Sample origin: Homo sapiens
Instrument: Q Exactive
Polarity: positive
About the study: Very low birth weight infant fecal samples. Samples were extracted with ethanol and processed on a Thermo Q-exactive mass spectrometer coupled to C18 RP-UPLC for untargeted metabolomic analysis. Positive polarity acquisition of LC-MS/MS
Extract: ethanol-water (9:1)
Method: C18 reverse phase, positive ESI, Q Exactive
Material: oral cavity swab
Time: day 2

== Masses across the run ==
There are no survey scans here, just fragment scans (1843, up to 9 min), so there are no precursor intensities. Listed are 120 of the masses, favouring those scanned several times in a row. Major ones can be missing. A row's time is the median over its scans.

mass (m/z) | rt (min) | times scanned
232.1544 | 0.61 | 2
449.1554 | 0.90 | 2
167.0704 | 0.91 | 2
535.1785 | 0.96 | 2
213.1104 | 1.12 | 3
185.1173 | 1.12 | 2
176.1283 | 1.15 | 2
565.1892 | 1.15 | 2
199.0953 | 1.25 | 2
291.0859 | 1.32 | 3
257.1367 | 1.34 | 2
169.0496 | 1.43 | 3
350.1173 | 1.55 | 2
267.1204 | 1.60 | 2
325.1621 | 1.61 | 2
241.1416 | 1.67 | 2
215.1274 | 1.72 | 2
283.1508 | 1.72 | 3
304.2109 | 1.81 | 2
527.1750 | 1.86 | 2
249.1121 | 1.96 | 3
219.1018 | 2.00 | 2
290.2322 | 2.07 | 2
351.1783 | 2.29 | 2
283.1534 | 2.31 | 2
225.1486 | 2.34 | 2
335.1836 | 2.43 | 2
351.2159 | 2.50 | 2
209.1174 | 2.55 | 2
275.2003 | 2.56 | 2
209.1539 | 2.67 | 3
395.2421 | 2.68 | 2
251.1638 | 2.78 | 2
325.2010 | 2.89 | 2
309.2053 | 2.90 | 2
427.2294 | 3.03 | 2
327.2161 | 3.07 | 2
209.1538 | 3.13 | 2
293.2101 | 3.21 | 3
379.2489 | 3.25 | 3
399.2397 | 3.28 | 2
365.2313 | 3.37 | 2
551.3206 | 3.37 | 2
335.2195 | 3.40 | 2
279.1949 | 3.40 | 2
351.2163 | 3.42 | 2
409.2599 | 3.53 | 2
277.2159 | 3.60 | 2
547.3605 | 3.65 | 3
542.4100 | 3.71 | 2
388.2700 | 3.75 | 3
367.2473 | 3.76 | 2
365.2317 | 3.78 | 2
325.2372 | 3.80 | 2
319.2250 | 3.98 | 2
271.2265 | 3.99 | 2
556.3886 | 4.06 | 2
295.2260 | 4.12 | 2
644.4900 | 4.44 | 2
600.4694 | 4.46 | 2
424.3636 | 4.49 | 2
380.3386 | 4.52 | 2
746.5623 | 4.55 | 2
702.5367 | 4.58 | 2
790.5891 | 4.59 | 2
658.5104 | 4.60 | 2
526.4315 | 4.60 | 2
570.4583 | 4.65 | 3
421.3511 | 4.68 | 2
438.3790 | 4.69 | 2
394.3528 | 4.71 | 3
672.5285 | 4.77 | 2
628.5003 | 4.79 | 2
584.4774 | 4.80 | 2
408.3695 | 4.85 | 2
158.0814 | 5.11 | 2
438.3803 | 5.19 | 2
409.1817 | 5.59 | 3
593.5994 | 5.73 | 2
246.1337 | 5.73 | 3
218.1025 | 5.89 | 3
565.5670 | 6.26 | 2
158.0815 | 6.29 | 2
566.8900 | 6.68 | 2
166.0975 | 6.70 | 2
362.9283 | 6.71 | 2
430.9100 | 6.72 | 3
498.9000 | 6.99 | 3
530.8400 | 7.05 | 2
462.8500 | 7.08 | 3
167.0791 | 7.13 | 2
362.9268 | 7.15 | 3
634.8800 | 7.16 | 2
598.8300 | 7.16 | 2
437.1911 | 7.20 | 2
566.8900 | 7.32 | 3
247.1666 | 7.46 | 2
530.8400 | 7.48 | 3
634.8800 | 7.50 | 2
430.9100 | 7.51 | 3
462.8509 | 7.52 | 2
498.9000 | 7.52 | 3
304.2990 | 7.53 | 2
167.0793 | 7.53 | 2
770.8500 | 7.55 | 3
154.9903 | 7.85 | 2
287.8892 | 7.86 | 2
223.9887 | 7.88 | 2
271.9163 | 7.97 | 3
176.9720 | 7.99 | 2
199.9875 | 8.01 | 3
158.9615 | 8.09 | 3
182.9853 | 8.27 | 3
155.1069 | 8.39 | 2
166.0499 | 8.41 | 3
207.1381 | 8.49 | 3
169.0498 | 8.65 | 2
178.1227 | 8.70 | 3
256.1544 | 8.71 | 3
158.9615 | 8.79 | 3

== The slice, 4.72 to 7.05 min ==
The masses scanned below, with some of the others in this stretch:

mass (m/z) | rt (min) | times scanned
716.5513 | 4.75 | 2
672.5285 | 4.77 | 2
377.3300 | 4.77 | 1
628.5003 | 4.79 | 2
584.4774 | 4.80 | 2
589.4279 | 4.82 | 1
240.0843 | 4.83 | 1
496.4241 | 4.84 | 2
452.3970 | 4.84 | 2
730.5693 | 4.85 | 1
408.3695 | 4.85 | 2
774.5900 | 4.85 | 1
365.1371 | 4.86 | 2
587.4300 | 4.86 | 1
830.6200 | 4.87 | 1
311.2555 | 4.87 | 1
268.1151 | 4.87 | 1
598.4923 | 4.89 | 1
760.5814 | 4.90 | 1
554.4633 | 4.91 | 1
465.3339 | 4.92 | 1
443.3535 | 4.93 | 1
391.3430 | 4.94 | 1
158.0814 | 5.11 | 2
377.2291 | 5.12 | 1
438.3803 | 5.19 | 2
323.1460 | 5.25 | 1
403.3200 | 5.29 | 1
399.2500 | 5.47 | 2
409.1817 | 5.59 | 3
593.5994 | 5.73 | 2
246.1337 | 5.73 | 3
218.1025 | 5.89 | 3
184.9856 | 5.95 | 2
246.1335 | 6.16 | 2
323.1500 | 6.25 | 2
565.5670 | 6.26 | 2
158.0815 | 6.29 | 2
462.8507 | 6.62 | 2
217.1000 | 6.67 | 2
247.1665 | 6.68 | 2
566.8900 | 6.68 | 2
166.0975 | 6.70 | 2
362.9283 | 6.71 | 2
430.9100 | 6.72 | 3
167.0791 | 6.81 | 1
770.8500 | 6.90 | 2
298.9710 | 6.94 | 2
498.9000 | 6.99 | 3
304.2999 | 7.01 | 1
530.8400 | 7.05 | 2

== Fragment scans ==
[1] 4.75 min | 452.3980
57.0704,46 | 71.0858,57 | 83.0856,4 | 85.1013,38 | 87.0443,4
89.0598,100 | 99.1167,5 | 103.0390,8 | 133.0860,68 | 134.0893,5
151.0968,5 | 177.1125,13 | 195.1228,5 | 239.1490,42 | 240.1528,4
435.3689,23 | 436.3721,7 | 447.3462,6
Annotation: Small ions: 103.0390 C4H7O3+, 99.1167 C7H15+, 89.0598 C4H9O2+, 85.1013 C6H13+, 71.0858 C5H11+, 57.0704 C4H9+.

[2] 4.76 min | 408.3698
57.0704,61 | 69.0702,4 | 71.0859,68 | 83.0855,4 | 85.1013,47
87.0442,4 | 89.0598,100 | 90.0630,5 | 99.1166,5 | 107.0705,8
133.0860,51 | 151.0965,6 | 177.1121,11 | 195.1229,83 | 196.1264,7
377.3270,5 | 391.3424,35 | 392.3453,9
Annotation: Tentatively 2-[2-[2-(2-tetradecoxyethoxy)ethoxy]ethoxy]ethanol, CCCCCCCCCCCCCCOCCOCCOCCOCCO or a related isomer (C22H46O5, [M+NH4]+). Confidence 0.69. Class: Organooxygen compounds.
Peaks: 57.0704 = C4H9+; 69.0702 = C5H9+; 71.0859 = C5H11+; 85.1013 = C6H13+; 87.0442 = C4H7O2+; 99.1166 = C7H15+; 107.0705 = C4H11O3+; 151.0965 = C6H15O4+; 195.1229 = C8H19O5+; 377.3270 = C21H45O5+; 391.3424 = C22H47O5+

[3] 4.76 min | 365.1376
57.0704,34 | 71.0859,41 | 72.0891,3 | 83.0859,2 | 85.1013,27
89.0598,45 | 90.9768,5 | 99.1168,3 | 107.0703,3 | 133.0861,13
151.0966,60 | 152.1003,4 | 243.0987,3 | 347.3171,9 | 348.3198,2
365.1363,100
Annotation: Best ion formula, uncertain: C20H22NaO5+. Confidence 0.66.
Peaks: 57.0704 = C4H9+; 71.0859 = C5H11+; 85.1013 = C6H13+; 99.1168 = C7H15+; 107.0703 = C4H11O3+; 151.0966 = C6H15O4+; 243.0987 = C13H16NaO3+; 365.1363 = C20H22NaO5+ precursor

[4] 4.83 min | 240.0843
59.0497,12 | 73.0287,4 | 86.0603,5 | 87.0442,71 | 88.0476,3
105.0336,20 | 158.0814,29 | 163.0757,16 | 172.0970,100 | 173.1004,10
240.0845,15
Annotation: Ion C9H15NNaO5+, likely [M+Na]+ of C9H15NO5; structure open. Another ion of the same compound would help confirm this. Confidence 0.73.
Peaks: 59.0497 = C3H7O+; 86.0603 = C4H8NO+; 87.0442 = C4H7O2+; 105.0336 = C7H5O+; 158.0814 = C7H12NO3+; 172.0970 = C8H14NO3+; 240.0845 = C9H15NNaO5+ precursor

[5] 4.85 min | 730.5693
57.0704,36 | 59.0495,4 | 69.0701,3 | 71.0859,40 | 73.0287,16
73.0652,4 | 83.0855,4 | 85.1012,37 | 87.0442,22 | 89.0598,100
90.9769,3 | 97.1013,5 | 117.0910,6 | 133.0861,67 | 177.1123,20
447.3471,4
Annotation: Tentatively CCCCCCCCCCCCCCCOCCOCCOCCOCCOCCOCCOCCOCCOCCOCCOCCO or a related isomer (C37H76O12, [M+NH4]+). Confidence 0.50.
Peaks: 57.0704 = C4H9+; 71.0859 = C5H11+; 73.0287 = C3H5O2+; 73.0652 = C4H9O+; 85.1012 = C6H13+; 87.0442 = C4H7O2+; 89.0598 = C4H9O2+; 97.1013 = C7H13+; 117.0910 = C6H13O2+; 133.0861 = C6H13O3+; 177.1123 = C8H17O4+

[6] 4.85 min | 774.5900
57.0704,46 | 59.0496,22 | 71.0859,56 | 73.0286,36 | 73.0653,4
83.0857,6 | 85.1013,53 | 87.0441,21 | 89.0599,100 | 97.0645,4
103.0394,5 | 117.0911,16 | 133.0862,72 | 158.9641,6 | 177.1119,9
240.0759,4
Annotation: Ion C39H84NO13+, likely [M+NH4]+ of C39H80O13; structure open. Confidence 0.79.
Peaks: 57.0704 = C4H9+; 59.0496 = C3H7O+; 71.0859 = C5H11+; 73.0286 = C3H5O2+; 83.0857 = C6H11+; 85.1013 = C6H13+; 87.0441 = C4H7O2+; 89.0599 = C4H9O2+; 97.0645 = C6H9O+; 103.0394 = C4H7O3+; 117.0911 = C6H13O2+; 133.0862 = C6H13O3+; 177.1119 = C8H17O4+
Chance of each structure for C39H80O13 [M+NH4]+: CCCCCCCCCCCCCCCOCCOCCOCCOCCOCCOCCOCCOCCOCCOCCOCCOCCO (0.08); CCCCCCCCCCCCCOCC(C)OCC(C)OCCOCCOCCOCCOCCOCCOCCOCCOCCOCCO (in silico) (0.03); CCCCCCCCCCCCOCC(C)OCC(C)OCC(C)OCCOCCOCCOCCOCCOCCOCCOCCOCCO (in silico) (0.03); something else (0.86)

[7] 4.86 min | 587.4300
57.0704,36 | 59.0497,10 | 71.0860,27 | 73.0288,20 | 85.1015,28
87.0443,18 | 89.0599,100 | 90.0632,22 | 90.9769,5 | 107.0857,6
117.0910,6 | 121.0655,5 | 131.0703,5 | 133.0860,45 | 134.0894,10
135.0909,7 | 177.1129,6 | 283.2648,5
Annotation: Small ions: 135.0909 C8H11N2+, 121.0655 C8H9O+, 107.0857 C8H11+, 89.0599 C4H9O2+, 87.0443 C4H7O2+, 85.1015 C6H13+, 73.0288 C3H5O2+, 71.0860 C5H11+, 59.0497 C3H7O+, 57.0704 C4H9+.

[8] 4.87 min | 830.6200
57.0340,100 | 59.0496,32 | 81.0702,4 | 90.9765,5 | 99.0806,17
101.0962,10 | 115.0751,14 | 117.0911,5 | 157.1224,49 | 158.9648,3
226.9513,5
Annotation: Ion C42H88NO14+, likely [M+NH4]+ of C42H84O14; structure open. Confidence 0.83.
Peaks: 57.0340 = C3H5O+; 59.0496 = C3H7O+; 81.0702 = C6H9+; 99.0806 = C6H11O+; 101.0962 = C6H13O+; 115.0751 = C6H11O2+; 117.0911 = C6H13O2+; 157.1224 = C9H17O2+
Chance of each structure for C42H84O14 [M+NH4]+: C=CCOC(C)COC(C)COC(C)COC(C)COC(C)COC(C)COC(C)COC(C)COC(C)COC(C)COC(C)COC(C)COC(C)CO (in silico) (0.15); C=CCOCC(C)OCC(C)OCC(C)OCC(C)OCC(C)OCC(C)OCC(C)OCC(C)OCC(C)OCC(C)OCC(C)OCC(C)OCC(C)O (in silico) (0.06); something else (0.79)

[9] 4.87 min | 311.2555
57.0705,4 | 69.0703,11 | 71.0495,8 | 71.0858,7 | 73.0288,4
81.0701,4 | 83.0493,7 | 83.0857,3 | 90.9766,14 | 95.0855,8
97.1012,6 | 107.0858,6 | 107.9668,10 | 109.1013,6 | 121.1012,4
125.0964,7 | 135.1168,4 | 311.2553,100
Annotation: Ion C17H36NaO3+, likely [M+Na]+ of C17H36O3; structure open. Another ion of the same compound would help confirm this. Confidence 0.86.
Peaks: 57.0705 = C4H9+; 69.0703 = C5H9+; 71.0495 = C4H7O+; 71.0858 = C5H11+; 73.0288 = C3H5O2+; 81.0701 = C6H9+; 83.0493 = C5H7O+; 83.0857 = C6H11+; 95.0855 = C7H11+; 97.1012 = C7H13+; 107.0858 = C8H11+; 109.1013 = C8H13+; 121.1012 = C9H13+; 125.0964 = C8H13O+; 135.1168 = C10H15+; 311.2553 = C17H36NaO3+ precursor

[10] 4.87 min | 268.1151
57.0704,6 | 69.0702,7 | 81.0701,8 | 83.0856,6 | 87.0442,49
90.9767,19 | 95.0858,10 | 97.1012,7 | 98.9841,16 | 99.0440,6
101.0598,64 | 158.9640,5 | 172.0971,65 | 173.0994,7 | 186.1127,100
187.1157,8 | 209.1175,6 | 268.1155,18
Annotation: Small ions: 172.0971 C8H14NO3+, 101.0598 C5H9O2+, 97.1012 C7H13+, 95.0858 C7H11+, 87.0442 C4H7O2+, 83.0856 C6H11+, 81.0701 C6H9+, 69.0702 C5H9+, 57.0704 C4H9+.

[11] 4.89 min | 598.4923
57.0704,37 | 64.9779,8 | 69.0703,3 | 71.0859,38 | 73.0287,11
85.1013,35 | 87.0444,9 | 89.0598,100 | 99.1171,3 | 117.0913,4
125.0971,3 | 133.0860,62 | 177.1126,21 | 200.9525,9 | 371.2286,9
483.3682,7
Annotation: Tentatively CCCCCCCCCCCCCCCOCCOCCOCCOCCOCCOCCOCCOCCO or a related isomer (C31H64O9, [M+NH4]+). Confidence 0.64. Class: Organooxygen compounds.
Peaks: 57.0704 = C4H9+; 71.0859 = C5H11+; 73.0287 = C3H5O2+; 85.1013 = C6H13+; 87.0444 = C4H7O2+; 371.2286 = C16H35O9+

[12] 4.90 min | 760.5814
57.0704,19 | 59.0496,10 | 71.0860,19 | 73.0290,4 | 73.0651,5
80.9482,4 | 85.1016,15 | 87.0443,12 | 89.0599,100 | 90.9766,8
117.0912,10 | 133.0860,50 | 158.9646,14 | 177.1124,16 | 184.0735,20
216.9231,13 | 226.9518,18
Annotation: Tentatively CCCCCCCCCCCCCCOCCOCCOCCOCCOCCOCCOCCOCCOCCOCCOCCOCCO or a related isomer (C38H78O13, [M+NH4]+). Confidence 0.60.
Peaks: 57.0704 = C4H9+; 59.0496 = C3H7O+; 71.0860 = C5H11+; 73.0290 = C3H5O2+; 73.0651 = C4H9O+; 85.1016 = C6H13+; 87.0443 = C4H7O2+; 89.0599 = C4H9O2+; 117.0912 = C6H13O2+; 133.0860 = C6H13O3+; 177.1124 = C8H17O4+

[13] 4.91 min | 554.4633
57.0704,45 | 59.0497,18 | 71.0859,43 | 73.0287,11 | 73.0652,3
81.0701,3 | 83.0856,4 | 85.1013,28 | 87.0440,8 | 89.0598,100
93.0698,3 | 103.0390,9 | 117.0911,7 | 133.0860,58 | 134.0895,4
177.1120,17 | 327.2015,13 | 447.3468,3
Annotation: Tentatively CCCCCCCCCCCCCCCOCCOCCOCCOCCOCCOCCOCCO or a related isomer (C29H60O8, [M+NH4]+). Confidence 0.63. Class: Organooxygen compounds.
Peaks: 57.0704 = C4H9+; 59.0497 = C3H7O+; 71.0859 = C5H11+; 73.0287 = C3H5O2+; 85.1013 = C6H13+; 87.0440 = C4H7O2+; 103.0390 = C4H7O3+; 117.0911 = C6H13O2+; 327.2015 = C14H31O8+

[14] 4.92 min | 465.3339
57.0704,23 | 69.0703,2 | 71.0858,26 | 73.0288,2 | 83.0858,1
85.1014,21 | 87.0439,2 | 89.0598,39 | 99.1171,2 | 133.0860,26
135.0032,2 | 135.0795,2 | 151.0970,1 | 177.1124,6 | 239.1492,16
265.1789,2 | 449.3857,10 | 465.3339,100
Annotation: Best ion formula, uncertain: C29H46NaO3+. Another ion of the same compound would help confirm this. Confidence 0.71.
Peaks: 57.0704 = C4H9+; 71.0858 = C5H11+; 73.0288 = C3H5O2+; 85.1014 = C6H13+; 99.1171 = C7H15+; 465.3339 = C29H46NaO3+ precursor

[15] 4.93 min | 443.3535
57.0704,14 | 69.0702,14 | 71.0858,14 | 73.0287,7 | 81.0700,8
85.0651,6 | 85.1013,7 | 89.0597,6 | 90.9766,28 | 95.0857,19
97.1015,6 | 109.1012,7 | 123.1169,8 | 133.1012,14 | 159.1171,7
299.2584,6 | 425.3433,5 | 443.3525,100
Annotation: Best ion formula, uncertain: C29H47O3+. This scan alone may not settle the call. Confidence 0.77.
Peaks: 57.0704 = C4H9+; 69.0702 = C5H9+; 71.0858 = C5H11+; 73.0287 = C3H5O2+; 81.0700 = C6H9+; 85.0651 = C5H9O+; 85.1013 = C6H13+; 95.0857 = C7H11+; 97.1015 = C7H13+; 109.1012 = C8H13+; 123.1169 = C9H15+; 133.1012 = C10H13+; 159.1171 = C12H15+; 299.2584 = C18H35O3+; 425.3433 = C29H45O2+; 443.3525 = C29H47O3+ precursor

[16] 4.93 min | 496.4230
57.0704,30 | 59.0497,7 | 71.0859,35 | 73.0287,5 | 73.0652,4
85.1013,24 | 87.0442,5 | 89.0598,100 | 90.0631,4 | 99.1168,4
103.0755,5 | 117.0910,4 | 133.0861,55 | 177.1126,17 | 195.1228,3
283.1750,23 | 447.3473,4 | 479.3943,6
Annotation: Tentatively 3,6,9,12,15,18-Hexaoxadotriacontan-1-ol, CCCCCCCCCCCCCCOCCOCCOCCOCCOCCOCCO or a related isomer (C26H54O7, [M+NH4]+). Confidence 0.58. Class: Organooxygen compounds.
Peaks: 57.0704 = C4H9+; 59.0497 = C3H7O+; 71.0859 = C5H11+; 73.0287 = C3H5O2+; 73.0652 = C4H9O+; 85.1013 = C6H13+; 87.0442 = C4H7O2+; 103.0755 = C5H11O2+; 117.0910 = C6H13O2+; 283.1750 = C12H27O7+; 479.3943 = C26H55O7+

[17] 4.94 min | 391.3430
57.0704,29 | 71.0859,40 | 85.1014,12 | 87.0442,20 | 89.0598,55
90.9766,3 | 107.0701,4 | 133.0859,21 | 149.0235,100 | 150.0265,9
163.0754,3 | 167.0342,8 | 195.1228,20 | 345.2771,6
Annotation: Comes out with scan 2, and the two masses fit one molecule, C22H46O5, as [M+NH4]+ there and [M+H]+ here. So this ion is probably C22H47O5+.
Peaks: 57.0704 = C4H9+; 71.0859 = C5H11+; 85.1014 = C6H13+; 87.0442 = C4H7O2+; 195.1228 = C8H19O5+
Chance of each structure for C22H46O5 [M+H]+: 2-[2-[2-(2-tetradecoxyethoxy)ethoxy]ethoxy]ethanol, CCCCCCCCCCCCCCOCCOCCOCCOCCO (0.46); something else (0.54)

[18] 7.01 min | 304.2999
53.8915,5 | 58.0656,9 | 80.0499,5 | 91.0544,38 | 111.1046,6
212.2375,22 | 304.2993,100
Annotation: Ion formula C21H38N+; adduct and structure open. Confidence 1.00. Class: Benzene and substituted derivatives.
Peaks: 58.0656 = C3H8N+; 80.0499 = C5H6N+; 91.0544 = C7H7+; 212.2375 = C14H30N+; 304.2993 = C21H38N+ precursor

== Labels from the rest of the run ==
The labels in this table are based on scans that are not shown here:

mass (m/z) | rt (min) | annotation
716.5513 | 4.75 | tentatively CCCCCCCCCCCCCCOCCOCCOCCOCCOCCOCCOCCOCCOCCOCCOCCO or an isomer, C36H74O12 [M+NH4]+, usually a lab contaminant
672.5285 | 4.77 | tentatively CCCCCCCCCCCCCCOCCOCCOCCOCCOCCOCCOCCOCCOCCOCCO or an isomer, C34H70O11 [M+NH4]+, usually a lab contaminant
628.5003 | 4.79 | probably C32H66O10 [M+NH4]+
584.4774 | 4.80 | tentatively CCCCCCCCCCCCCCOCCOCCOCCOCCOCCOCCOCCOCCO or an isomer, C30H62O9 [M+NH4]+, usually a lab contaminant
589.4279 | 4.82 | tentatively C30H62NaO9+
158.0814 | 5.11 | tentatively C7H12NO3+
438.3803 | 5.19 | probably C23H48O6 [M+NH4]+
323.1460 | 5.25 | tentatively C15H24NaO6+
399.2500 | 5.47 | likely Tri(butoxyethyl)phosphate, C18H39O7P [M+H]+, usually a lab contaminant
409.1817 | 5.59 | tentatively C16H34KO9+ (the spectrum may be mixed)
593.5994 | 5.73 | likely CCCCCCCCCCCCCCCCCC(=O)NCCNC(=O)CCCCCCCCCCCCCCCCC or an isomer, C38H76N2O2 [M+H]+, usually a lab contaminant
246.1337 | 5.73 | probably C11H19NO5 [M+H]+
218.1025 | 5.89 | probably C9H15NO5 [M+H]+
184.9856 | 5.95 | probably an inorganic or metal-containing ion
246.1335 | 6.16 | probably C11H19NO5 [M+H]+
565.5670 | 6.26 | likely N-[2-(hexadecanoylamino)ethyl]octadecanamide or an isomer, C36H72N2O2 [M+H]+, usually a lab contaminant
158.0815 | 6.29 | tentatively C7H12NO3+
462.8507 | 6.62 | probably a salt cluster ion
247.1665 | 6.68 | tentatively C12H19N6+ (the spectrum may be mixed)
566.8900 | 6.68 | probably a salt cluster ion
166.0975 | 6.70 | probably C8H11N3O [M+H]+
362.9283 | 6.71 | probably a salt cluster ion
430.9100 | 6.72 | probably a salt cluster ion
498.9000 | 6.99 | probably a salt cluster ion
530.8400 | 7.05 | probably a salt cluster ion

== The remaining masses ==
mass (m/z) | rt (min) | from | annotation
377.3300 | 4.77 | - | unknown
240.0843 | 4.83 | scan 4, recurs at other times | probably C9H15NO5 [M+Na]+ (perhaps background, or a peak's tail)
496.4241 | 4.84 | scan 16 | tentatively 3,6,9,12,15,18-Hexaoxadotriacontan-1-ol or an isomer, C26H54O7 [M+NH4]+, usually a lab contaminant
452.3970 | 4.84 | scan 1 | unknown
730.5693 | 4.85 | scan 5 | tentatively CCCCCCCCCCCCCCCOCCOCCOCCOCCOCCOCCOCCOCCOCCOCCOCCO or an isomer, C37H76O12 [M+NH4]+, usually a lab contaminant
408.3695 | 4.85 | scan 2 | tentatively 2-[2-[2-(2-tetradecoxyethoxy)ethoxy]ethoxy]ethanol or an isomer, C22H46O5 [M+NH4]+, usually a lab contaminant
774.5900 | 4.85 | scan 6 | probably C39H80O13 [M+NH4]+
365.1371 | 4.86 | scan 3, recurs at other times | tentatively C20H22NaO5+ (perhaps background, or a peak's tail)
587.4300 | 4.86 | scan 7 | unknown
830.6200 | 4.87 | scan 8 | probably C42H84O14 [M+NH4]+
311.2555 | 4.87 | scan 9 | probably C17H36O3 [M+Na]+
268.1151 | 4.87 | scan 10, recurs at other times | unknown (perhaps background, or a peak's tail)
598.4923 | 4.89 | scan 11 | tentatively CCCCCCCCCCCCCCCOCCOCCOCCOCCOCCOCCOCCOCCO or an isomer, C31H64O9 [M+NH4]+, usually a lab contaminant
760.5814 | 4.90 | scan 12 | tentatively CCCCCCCCCCCCCCOCCOCCOCCOCCOCCOCCOCCOCCOCCOCCOCCOCCO or an isomer, C38H78O13 [M+NH4]+, usually a lab contaminant
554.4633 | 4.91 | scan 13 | tentatively CCCCCCCCCCCCCCCOCCOCCOCCOCCOCCOCCOCCO or an isomer, C29H60O8 [M+NH4]+, usually a lab contaminant
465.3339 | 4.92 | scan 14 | tentatively C29H46NaO3+
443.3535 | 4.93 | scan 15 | tentatively C29H47O3+
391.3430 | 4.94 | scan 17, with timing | probably [M+H]+ of the molecule that gives 408.3695 (C22H46O5), usually a lab contaminant
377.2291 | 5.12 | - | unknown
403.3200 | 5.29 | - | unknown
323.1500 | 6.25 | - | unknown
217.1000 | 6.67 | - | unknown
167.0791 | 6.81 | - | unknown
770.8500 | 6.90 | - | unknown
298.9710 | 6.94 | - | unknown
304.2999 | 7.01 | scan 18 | C21H38N+

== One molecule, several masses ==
- At 4.85 min, 2 masses probably come from one molecule, tentatively 2-[2-[2-(2-tetradecoxyethoxy)ethoxy]ethoxy]ethanol or an isomer (C22H46O5), usually a lab contaminant: 408.3695 [M+NH4]+ and 391.3430 [M+H]+.